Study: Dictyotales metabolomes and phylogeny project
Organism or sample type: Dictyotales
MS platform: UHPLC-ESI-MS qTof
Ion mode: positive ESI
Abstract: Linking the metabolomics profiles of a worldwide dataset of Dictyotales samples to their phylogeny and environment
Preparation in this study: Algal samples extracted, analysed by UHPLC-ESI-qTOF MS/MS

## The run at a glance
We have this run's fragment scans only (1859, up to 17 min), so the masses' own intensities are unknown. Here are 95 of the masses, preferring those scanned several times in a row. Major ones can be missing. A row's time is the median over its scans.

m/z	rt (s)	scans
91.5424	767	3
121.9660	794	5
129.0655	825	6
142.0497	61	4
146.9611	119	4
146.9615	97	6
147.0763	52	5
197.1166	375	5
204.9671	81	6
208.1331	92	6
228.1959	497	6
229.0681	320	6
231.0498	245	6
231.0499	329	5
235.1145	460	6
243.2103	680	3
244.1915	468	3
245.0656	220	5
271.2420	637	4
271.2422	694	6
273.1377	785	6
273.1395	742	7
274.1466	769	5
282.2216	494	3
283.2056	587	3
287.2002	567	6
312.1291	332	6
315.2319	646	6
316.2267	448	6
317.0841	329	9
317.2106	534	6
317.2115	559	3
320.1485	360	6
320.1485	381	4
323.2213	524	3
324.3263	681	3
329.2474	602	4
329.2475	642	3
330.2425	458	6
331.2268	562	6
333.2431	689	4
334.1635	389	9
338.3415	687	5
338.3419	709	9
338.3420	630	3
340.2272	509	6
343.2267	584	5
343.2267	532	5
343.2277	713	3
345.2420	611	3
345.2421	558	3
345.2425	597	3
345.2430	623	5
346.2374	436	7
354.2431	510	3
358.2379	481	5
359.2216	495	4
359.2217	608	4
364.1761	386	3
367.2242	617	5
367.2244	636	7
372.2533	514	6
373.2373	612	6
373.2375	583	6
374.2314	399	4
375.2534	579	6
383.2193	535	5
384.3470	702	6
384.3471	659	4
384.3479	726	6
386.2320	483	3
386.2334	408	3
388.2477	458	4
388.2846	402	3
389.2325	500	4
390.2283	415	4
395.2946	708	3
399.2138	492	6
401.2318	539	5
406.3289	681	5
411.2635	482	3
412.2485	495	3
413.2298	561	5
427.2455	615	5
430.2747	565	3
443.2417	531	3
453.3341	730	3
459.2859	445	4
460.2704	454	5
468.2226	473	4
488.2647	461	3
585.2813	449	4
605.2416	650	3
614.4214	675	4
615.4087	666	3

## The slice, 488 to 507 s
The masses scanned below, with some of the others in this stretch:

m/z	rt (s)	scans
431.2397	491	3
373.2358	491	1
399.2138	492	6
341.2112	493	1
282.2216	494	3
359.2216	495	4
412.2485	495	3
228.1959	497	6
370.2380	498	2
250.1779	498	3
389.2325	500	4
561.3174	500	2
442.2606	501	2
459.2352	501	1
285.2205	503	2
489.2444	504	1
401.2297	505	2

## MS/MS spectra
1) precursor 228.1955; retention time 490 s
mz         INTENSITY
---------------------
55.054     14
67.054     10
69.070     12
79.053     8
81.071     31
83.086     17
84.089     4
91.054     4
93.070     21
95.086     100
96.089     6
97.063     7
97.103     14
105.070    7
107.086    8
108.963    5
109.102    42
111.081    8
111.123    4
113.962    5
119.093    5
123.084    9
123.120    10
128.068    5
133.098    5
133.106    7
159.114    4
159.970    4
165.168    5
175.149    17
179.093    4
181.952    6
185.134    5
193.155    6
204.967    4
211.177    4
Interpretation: Ion formula C13H26NO2+; adduct and structure open. Estimated probability 0.98.
Annotated peaks: 55.054 C4H7+; 67.054 C5H7+; 69.070 C5H9+; 81.071 C6H9+; 83.086 C6H11+; 91.054 C7H7+; 93.070 C7H9+; 95.086 C7H11+; 105.070 C8H9+; 107.086 C8H11+; 109.102 C8H13+; 111.081 C7H11O+; 175.149 C13H19+

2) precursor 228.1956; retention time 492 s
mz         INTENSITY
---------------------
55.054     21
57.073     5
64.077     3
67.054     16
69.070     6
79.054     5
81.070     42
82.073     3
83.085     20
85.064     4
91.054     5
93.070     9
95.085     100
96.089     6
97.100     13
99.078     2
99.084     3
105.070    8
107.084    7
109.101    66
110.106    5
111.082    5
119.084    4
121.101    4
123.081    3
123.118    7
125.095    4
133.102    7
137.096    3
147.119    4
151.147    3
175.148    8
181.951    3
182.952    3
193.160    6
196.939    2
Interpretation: Ion formula C13H26NO2+; adduct and structure open. Estimated probability 1.00.
Annotated peaks: 55.054 C4H7+; 67.054 C5H7+; 69.070 C5H9+; 79.054 C6H7+; 81.070 C6H9+; 83.085 C6H11+; 85.064 C5H9O+; 91.054 C7H7+; 93.070 C7H9+; 95.085 C7H11+; 97.100 C7H13+; 105.070 C8H9+; 109.101 C8H13+; 121.101 C9H13+; 123.118 C9H15+; 133.102 C10H13+; 175.148 C13H19+

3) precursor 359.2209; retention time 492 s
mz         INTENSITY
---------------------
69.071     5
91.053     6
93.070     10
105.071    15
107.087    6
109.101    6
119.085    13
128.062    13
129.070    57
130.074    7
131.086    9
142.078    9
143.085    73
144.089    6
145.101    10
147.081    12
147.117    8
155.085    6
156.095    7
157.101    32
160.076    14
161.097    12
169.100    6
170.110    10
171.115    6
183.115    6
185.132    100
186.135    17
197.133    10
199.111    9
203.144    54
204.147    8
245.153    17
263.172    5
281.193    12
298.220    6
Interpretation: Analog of Tulipinolide (C=C1C(=O)OC2C=C(C)CCC=C(C)CC(OC(C)=O)C12); mass difference +68.0626, +C5H8. That gives C22H30O4 ([M+H]+). The scaffold is a hypothesis.
Annotated peaks: 91.053 C7H7+; 93.070 C7H9+; 105.071 C8H9+; 119.085 C9H11+; 128.062 C10H8+•; 129.070 C10H9+; 131.086 C10H11+; 143.085 C11H11+; 145.101 C11H13+; 147.081 C10H11O+; 147.117 C11H15+; 155.085 C12H11+; 157.101 C12H13+; 161.097 C11H13O+; 185.132 C14H17+; 197.133 C15H17+; 203.144 C14H19O+

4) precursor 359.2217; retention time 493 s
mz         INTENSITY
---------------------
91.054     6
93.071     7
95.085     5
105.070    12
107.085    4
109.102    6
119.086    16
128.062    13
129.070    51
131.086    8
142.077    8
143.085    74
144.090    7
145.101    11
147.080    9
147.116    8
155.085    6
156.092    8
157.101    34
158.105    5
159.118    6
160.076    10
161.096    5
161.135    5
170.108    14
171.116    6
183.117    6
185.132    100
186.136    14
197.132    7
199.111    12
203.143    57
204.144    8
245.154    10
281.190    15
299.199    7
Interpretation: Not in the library, but it fragments like Tulipinolide (C=C1C(=O)OC2C=C(C)CCC=C(C)CC(OC(C)=O)C12) offset by +68.0626 = +C5H8. So [M+H]+ of C22H30O4. Treat the relationship as a lead only.
Annotated peaks: 91.054 C7H7+; 93.071 C7H9+; 105.070 C8H9+; 107.085 C8H11+; 119.086 C9H11+; 128.062 C10H8+•; 129.070 C10H9+; 131.086 C10H11+; 143.085 C11H11+; 145.101 C11H13+; 147.080 C10H11O+; 147.116 C11H15+; 155.085 C12H11+; 157.101 C12H13+; 161.096 C11H13O+; 171.116 C13H15+; 183.117 C14H15+; 185.132 C14H17+; 197.132 C15H17+; 203.143 C14H19O+; 281.190 C20H25O+; 299.199 C20H27O2+

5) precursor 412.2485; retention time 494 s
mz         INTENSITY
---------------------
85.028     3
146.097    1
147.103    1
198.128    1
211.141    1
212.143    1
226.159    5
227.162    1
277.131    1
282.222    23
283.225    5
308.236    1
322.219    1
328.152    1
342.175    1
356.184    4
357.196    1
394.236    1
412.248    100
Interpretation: Formula C25H33NO4 ([M+H]+), rings plus double bonds: 10. No structure assigned.
Annotated peaks: 85.028 C4H5O2+; 226.159 C16H20N+; 282.222 C20H28N+; 356.184 C21H26NO4+; 394.236 C25H32NO3+; 412.248 C25H34NO4+ precursor

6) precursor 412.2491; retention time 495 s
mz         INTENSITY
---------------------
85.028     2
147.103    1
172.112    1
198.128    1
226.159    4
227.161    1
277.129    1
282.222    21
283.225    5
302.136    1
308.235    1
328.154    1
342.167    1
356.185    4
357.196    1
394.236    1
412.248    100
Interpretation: Formula candidates: C25H34NO4+ 0.74. If right, neutral C25H33NO4, [M+H]+. Under C25H34NO4+: peaks explained: 394.236 C25H32NO3+, 356.185 C21H26NO4+, 282.222 C20H28N+, 226.159 C16H20N+, 85.028 C4H5O2+. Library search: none.

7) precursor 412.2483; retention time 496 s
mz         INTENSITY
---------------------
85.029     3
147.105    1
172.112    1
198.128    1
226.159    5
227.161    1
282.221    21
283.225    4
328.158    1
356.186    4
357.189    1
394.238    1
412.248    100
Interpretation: Precursor loses C4H8 to 356.186. Fragments with one fitting formula: 85.029 C4H5O2+. No formula scored well. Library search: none.

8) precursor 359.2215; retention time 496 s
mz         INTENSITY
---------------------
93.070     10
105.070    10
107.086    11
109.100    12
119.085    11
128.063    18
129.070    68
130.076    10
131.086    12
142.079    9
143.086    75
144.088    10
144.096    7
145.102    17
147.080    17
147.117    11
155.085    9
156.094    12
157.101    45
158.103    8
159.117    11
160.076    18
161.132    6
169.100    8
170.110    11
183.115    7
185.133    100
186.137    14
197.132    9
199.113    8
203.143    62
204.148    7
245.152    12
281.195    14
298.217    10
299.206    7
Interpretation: Ion formula C22H31O4+; adduct and structure open. Estimated probability 0.99. Likely class: Prenol lipids.
Annotated peaks: 93.070 C7H9+; 105.070 C8H9+; 107.086 C8H11+; 119.085 C9H11+; 128.063 C10H8+•; 129.070 C10H9+; 131.086 C10H11+; 143.086 C11H11+; 147.080 C10H11O+; 147.117 C11H15+; 155.085 C12H11+; 156.094 C12H12+•; 157.101 C12H13+; 159.117 C12H15+; 161.132 C12H17+; 169.100 C13H13+; 170.110 C13H14+•; 185.133 C14H17+; 197.132 C15H17+; 203.143 C14H19O+

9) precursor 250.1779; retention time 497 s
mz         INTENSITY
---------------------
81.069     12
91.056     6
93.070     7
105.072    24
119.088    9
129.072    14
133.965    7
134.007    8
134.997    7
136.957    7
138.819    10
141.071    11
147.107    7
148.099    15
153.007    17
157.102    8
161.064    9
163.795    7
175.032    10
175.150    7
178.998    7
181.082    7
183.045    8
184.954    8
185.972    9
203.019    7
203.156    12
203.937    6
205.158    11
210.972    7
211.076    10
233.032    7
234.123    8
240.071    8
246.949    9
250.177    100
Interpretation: Best ion formula, uncertain: C13H25NNaO2+. Another ion of the same compound would help confirm this.

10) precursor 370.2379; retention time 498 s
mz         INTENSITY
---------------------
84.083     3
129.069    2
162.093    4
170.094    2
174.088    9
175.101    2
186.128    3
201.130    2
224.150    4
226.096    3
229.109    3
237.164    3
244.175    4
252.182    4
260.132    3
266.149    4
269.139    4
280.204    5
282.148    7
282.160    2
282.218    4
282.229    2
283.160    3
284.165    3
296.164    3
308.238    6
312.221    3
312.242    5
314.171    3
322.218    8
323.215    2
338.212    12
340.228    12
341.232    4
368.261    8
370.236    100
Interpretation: Precursor loses CH2O to 340.228, CH4O to 338.212. No formula scored well. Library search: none.

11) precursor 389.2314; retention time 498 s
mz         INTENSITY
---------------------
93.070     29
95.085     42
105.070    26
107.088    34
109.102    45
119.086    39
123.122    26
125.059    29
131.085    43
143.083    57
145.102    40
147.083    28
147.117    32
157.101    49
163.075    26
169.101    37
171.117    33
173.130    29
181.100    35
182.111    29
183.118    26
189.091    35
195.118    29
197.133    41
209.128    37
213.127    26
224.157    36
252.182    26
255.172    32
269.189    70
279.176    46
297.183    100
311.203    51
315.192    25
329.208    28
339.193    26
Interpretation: Ion formula C23H33O5+; adduct and structure open. Estimated probability 0.94.
Annotated peaks: 93.070 C7H9+; 95.085 C7H11+; 105.070 C8H9+; 109.102 C8H13+; 119.086 C9H11+; 125.059 C7H9O2+; 131.085 C10H11+; 145.102 C11H13+; 147.117 C11H15+; 157.101 C12H13+; 163.075 C10H11O2+; 169.101 C13H13+; 171.117 C13H15+; 181.100 C14H13+; 183.118 C14H15+; 189.091 C12H13O2+; 197.133 C15H17+; 213.127 C15H17O+; 269.189 C19H25O+; 297.183 C20H25O2+

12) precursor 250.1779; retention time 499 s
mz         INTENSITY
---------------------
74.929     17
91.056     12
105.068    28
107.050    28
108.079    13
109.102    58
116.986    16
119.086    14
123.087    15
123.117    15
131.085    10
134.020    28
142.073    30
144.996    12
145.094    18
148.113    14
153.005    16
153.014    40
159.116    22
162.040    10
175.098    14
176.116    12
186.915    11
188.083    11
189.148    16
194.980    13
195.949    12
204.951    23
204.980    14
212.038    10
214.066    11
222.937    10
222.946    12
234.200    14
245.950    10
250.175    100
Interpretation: Precursor loses C3H9NO2 to 159.116. Fragments with one fitting formula: 159.116 C12H15+, 131.085 C10H11+, 123.117 C9H15+, 109.102 C8H13+. No formula scored well. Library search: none.

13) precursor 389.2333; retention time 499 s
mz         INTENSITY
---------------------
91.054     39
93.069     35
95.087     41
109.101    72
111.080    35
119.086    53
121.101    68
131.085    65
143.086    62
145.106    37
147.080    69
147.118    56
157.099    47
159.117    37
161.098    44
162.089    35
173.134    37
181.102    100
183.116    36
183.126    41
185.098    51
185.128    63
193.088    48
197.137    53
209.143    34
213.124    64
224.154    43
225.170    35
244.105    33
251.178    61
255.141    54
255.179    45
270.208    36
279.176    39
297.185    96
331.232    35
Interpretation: Best ion formula, uncertain: C23H33O5+. This scan alone may not settle the call.

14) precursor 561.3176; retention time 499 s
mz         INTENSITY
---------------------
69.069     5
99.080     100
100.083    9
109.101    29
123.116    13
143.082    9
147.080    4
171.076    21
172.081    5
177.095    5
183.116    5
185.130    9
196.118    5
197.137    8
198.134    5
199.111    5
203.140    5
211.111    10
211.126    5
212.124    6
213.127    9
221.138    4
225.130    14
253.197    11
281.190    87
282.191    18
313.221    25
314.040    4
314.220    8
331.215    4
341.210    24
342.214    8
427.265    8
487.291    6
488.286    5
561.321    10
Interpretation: Fragments with one fitting formula: 171.076 C7H11N2O3+, 123.116 C9H15+, 109.101 C8H13+. No formula scored well. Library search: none.

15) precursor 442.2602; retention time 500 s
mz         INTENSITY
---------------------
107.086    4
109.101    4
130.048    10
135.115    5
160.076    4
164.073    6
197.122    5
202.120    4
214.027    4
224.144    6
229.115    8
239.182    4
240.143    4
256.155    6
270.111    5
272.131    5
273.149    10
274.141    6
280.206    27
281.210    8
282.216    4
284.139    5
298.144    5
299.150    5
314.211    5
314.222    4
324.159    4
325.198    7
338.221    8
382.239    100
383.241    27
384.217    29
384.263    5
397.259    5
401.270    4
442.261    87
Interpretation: Precursor loses C2H4O2 to 382.239, C6H10O5 to 280.206. No formula scored well. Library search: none.

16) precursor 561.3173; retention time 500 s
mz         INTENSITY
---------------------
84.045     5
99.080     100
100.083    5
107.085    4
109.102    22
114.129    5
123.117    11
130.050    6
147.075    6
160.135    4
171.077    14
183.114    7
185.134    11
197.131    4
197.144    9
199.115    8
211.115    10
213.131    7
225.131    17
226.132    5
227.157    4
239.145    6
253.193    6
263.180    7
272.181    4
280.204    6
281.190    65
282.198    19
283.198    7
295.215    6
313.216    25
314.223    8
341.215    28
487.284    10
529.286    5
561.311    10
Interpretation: Fragments with one fitting formula: 130.050 C5H8NO3+, 123.117 C9H15+. No formula scored well. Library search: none.

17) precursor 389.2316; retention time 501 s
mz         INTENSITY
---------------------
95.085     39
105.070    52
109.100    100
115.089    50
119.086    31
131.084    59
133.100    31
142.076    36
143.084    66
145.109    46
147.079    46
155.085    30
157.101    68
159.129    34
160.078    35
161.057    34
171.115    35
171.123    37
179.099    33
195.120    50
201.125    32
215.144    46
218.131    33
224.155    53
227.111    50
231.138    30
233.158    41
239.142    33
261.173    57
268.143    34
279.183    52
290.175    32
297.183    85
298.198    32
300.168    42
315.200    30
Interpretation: Best ion formula, uncertain: C23H33O5+. Much of the strong signal is not assigned to this ion.

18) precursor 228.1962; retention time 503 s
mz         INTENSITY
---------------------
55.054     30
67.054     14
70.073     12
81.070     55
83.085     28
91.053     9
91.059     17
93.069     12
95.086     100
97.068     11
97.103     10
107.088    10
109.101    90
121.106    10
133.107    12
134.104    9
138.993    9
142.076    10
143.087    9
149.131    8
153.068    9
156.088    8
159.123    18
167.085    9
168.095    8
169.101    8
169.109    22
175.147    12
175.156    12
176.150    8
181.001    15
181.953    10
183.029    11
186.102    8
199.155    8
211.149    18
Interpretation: Best ion formula, uncertain: C13H26NO2+. Estimated probability 0.83.
Annotated peaks: 55.054 C4H7+; 67.054 C5H7+; 81.070 C6H9+; 83.085 C6H11+; 93.069 C7H9+; 95.086 C7H11+; 109.101 C8H13+

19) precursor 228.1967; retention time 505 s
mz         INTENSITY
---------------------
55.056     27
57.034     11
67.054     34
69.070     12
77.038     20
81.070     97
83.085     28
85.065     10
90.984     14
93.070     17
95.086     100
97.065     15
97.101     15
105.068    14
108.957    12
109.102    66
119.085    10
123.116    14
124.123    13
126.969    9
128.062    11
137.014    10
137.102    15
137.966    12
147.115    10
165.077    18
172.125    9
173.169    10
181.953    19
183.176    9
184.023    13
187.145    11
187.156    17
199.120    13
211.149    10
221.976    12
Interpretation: Best ion formula, uncertain: C13H26NO2+. This scan alone may not settle the call. Estimated probability 0.88.
Annotated peaks: 57.034 C3H5O+; 67.054 C5H7+; 69.070 C5H9+; 77.038 C6H5+; 81.070 C6H9+; 83.085 C6H11+; 85.065 C5H9O+; 93.070 C7H9+; 95.086 C7H11+; 97.065 C6H9O+; 97.101 C7H13+; 119.085 C9H11+; 123.116 C9H15+
Candidates for C13H25NO2 [M+H]+, with the chance of each: 13-aminotridec-8-enoic acid, NCCCCC=CCCCCCCC(=O)O 0.28; other 0.72

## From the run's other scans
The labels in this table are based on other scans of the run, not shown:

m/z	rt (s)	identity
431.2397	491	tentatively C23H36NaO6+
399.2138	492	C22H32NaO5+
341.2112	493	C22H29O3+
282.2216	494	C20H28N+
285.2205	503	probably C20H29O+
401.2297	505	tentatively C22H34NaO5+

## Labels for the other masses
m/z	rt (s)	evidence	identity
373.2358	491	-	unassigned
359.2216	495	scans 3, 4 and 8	probably C22H30O4 [M+H]+
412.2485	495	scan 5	probably C25H33NO4 [M+H]+
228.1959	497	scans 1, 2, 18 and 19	C13H26NO2+
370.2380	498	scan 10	unassigned
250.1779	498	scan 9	tentatively C13H25NNaO2+
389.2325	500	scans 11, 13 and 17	C23H33O5+
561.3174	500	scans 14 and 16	unassigned
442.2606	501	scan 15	unassigned
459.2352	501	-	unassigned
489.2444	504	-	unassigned